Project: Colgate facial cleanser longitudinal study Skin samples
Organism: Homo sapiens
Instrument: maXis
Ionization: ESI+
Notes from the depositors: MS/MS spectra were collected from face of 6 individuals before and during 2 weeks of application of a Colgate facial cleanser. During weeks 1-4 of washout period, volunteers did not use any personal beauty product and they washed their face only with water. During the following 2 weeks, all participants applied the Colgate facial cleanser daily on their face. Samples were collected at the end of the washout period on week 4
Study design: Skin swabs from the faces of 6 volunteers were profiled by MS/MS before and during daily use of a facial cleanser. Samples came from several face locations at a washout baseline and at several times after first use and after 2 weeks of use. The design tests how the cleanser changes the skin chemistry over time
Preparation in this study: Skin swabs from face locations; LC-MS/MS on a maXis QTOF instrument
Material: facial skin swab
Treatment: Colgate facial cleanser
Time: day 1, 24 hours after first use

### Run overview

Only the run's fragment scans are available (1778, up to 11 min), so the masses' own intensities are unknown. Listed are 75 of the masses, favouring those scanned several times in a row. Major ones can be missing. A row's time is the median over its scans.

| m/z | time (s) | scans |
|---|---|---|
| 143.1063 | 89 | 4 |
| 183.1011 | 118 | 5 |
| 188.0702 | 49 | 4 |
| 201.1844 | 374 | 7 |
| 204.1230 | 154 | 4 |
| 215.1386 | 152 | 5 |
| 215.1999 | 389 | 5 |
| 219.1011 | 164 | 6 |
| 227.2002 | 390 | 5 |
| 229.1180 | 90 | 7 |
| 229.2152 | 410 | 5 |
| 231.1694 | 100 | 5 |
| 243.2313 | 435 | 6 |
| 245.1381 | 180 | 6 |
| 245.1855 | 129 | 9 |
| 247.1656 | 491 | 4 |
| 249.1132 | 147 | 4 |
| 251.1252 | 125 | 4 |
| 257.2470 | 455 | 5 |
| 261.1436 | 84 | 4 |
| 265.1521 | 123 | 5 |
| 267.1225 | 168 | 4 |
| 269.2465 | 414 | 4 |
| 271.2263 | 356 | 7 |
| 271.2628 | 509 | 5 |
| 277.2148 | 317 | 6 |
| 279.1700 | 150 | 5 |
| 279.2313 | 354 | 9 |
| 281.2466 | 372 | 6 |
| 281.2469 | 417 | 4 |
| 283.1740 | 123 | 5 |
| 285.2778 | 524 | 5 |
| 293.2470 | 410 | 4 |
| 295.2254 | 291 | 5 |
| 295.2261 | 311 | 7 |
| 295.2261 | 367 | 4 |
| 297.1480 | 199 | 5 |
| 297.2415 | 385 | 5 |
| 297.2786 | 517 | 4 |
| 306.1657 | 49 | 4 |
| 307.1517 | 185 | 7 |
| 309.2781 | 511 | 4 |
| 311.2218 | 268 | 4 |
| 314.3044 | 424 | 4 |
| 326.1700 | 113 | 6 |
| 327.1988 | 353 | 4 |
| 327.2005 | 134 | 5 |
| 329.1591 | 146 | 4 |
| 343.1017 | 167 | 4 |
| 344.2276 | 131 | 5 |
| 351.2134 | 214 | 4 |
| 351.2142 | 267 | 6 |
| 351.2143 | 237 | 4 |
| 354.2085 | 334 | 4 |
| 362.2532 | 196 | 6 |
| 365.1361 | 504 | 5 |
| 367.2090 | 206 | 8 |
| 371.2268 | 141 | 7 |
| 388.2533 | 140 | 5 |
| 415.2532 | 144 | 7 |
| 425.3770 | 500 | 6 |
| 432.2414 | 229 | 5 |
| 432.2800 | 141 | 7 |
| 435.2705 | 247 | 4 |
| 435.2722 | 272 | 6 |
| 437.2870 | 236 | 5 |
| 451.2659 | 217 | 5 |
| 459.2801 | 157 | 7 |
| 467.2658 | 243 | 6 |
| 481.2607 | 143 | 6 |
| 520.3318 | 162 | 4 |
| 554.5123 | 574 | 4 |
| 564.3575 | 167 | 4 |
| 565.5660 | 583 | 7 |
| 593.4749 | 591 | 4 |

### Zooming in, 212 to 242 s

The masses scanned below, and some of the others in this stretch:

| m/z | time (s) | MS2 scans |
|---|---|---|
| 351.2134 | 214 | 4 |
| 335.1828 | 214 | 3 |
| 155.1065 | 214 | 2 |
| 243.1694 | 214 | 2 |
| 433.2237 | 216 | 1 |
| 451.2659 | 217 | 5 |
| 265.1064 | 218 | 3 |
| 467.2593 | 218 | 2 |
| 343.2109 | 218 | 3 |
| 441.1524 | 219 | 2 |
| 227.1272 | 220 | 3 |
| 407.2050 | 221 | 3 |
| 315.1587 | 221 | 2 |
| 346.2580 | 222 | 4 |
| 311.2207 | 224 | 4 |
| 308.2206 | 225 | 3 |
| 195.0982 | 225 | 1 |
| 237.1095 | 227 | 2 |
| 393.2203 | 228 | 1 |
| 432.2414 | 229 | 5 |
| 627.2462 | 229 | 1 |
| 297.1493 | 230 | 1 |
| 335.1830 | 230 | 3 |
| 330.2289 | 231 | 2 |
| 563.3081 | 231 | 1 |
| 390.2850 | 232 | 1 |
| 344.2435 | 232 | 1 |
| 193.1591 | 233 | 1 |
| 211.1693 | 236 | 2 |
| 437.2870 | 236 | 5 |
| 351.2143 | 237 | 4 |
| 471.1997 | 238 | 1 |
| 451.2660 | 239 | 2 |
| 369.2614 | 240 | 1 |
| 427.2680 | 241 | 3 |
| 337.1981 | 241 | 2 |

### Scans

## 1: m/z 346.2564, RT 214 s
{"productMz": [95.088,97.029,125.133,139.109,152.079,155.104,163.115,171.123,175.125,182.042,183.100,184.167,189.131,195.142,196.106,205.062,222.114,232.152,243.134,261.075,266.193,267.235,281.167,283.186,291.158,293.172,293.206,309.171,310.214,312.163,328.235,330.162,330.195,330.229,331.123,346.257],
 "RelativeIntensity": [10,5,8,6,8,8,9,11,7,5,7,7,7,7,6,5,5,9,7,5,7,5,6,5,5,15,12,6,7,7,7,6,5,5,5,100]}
Tentative composition C18H36NO5+. This scan alone may not settle the call.

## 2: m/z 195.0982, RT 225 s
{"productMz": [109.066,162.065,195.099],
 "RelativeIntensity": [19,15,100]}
Likely formula C9H16O3 ([M+Na]+, ion C9H16NaO3+). This scan alone may not settle the call.
Ranked candidates for C9H16O3 [M+Na]+: ethyl 3-oxoheptanoate, CCCCC(=O)CC(=O)OCC, p=12%; other, p=88%
Peak formulas, by exact mass: 195.099 C9H16NaO3+ (precursor); 109.066 C7H9O+

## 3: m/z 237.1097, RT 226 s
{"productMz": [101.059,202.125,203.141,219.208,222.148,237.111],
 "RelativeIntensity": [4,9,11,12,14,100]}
Tentative composition C13H17O4+. This scan alone may not settle the call.

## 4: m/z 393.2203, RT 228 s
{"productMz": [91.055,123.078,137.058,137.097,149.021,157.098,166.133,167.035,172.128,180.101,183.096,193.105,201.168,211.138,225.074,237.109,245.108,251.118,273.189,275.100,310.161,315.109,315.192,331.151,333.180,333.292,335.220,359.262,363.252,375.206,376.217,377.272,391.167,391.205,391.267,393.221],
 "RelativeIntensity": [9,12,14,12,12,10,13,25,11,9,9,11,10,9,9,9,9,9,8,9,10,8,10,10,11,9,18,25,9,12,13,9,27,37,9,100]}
Tentative composition C20H34NaO6+. This scan alone may not settle the call.

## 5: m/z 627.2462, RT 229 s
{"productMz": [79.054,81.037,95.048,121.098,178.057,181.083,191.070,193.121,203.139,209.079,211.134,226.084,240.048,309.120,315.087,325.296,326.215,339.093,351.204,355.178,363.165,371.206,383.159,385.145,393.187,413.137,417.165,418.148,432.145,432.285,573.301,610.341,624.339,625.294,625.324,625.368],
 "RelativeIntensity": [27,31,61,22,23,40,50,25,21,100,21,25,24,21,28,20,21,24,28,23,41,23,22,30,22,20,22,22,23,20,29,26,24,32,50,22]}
Tentative composition C33H39O12+. This scan alone may not settle the call.

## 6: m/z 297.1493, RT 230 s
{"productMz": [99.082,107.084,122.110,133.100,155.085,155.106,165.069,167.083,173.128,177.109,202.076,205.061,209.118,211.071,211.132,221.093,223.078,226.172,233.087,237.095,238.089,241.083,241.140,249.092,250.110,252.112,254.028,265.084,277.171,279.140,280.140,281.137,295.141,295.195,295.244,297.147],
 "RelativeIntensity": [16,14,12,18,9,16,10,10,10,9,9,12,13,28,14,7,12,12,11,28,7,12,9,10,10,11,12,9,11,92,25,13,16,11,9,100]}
The ion is C19H21O3+. This scan alone may not settle the call.

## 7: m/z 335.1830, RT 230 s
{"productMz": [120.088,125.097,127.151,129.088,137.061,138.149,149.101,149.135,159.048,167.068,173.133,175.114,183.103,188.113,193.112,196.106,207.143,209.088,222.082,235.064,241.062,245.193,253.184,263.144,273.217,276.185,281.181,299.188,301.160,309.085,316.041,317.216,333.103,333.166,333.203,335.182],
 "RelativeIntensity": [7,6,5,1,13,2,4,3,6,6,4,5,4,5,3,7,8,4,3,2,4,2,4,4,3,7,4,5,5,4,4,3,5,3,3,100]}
Tentative composition C17H28NaO5+. This scan alone may not settle the call.

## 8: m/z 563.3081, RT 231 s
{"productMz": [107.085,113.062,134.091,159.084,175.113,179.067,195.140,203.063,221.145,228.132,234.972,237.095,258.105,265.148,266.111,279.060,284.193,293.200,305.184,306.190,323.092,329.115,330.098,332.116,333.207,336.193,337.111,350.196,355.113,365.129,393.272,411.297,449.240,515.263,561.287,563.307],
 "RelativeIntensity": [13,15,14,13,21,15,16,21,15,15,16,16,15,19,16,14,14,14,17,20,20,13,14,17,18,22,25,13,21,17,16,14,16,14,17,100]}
Tentative composition C27H47O12+. This scan alone may not settle the call.

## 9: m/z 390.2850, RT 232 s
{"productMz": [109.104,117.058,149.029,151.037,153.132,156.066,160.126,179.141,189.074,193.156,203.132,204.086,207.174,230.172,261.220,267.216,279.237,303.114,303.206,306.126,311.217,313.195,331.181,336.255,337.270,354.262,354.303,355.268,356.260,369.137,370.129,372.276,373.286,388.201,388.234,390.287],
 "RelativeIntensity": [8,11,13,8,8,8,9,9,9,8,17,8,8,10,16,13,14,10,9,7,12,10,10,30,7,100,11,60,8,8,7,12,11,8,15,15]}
Tentative composition C20H40NO6+.
Peak formulas, by exact mass: 390.287 C20H40NO6+ (precursor); 372.276 C20H38NO5+ loss of H2O; 354.262 C20H36NO4+ loss of 2 H2O; 336.255 C20H34NO3+ loss of 3 H2O; 261.220 C18H29O+; 207.174 C14H23O+; 204.086 C8H14NO5+; 189.074 C8H13O5+; 156.066 C7H10NO3+

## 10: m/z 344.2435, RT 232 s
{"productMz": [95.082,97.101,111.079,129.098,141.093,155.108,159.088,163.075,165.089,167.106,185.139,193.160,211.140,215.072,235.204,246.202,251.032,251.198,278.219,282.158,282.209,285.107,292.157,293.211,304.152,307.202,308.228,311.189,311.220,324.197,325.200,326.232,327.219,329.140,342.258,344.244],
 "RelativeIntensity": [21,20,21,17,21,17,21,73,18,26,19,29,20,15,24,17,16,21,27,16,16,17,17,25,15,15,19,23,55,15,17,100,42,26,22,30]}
Tentative composition C18H34NO5+.

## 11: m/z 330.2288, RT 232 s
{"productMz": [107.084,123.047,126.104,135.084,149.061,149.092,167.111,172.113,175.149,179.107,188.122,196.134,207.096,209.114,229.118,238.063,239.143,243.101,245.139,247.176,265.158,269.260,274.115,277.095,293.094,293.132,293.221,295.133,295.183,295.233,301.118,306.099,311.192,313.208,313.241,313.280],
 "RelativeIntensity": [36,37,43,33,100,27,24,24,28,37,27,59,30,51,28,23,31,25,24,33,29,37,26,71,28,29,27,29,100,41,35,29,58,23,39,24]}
Tentative composition C17H32NO5+. This scan alone may not settle the call. Much of the strong signal is not assigned to this ion.

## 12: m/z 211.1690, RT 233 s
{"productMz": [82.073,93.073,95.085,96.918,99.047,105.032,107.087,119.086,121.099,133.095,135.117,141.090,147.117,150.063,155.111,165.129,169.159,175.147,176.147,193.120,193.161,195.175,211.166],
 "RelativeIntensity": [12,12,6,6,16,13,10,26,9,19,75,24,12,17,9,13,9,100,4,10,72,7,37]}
The ion is C13H23O2+. This scan alone may not settle the call.

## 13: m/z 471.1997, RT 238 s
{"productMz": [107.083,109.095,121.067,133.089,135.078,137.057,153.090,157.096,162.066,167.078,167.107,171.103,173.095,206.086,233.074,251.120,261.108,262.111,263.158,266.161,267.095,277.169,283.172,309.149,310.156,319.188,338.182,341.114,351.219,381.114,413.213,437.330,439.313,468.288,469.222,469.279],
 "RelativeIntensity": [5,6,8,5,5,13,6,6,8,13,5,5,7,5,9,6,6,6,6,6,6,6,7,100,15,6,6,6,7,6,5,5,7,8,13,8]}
Tentative composition C26H31O8+. This scan alone may not settle the call.
Peak formulas, by exact mass: 319.188 C19H27O4+; 309.149 C20H21O3+; 173.095 C12H13O+; 171.103 C9H15O3+; 167.107 C10H15O2+; 153.090 C9H13O2+

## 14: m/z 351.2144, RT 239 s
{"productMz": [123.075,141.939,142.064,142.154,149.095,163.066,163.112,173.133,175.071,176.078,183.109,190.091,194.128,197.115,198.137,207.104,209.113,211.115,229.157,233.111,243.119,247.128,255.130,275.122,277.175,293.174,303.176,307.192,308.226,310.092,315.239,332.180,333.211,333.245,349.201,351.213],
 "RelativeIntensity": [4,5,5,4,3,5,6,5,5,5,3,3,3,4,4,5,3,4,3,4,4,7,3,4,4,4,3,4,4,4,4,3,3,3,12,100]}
The ion is C20H31O5+. This scan alone may not settle the call.

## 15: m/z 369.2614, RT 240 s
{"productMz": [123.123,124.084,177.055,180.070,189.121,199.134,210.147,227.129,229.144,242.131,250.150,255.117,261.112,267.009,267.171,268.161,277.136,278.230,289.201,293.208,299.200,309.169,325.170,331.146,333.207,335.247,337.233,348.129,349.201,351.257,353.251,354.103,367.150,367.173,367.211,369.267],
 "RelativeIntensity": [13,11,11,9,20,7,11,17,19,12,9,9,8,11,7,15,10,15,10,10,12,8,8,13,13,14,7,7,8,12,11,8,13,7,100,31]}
Tentative composition C21H37O5+. This scan alone may not settle the call. Much of the strong signal is not assigned to this ion.

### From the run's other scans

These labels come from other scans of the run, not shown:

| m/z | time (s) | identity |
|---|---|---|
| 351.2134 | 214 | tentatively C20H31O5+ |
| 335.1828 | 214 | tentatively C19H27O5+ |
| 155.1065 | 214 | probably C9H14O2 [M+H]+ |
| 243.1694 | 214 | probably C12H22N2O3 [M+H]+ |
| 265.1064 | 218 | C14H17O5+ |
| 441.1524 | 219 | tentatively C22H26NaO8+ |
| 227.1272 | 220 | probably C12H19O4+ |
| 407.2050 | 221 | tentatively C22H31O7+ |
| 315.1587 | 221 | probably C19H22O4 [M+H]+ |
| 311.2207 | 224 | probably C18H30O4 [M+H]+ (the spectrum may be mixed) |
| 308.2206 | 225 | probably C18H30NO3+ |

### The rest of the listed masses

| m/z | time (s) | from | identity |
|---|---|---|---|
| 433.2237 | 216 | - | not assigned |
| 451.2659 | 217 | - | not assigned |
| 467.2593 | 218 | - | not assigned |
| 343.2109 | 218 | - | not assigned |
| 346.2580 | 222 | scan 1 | tentatively C18H36NO5+ |
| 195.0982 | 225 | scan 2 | probably C9H16O3 [M+Na]+ |
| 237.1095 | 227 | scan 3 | tentatively C13H17O4+ |
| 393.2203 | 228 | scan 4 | tentatively C20H34NaO6+ |
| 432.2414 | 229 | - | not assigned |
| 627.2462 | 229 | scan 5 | tentatively C33H39O12+ |
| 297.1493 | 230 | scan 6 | probably C19H21O3+ |
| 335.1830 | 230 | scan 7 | tentatively C17H28NaO5+ |
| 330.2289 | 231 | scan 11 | tentatively C17H32NO5+ (the spectrum may be mixed) |
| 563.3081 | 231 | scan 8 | tentatively C27H47O12+ |
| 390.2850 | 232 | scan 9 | tentatively C20H40NO6+ |
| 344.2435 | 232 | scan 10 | tentatively C18H34NO5+ |
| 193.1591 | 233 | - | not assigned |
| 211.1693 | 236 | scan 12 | probably C13H23O2+ |
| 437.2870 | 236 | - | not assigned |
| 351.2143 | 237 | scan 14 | probably C20H31O5+ |
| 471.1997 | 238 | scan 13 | tentatively C26H31O8+ |
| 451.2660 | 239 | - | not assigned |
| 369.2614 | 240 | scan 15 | tentatively C21H37O5+ (the spectrum may be mixed) |
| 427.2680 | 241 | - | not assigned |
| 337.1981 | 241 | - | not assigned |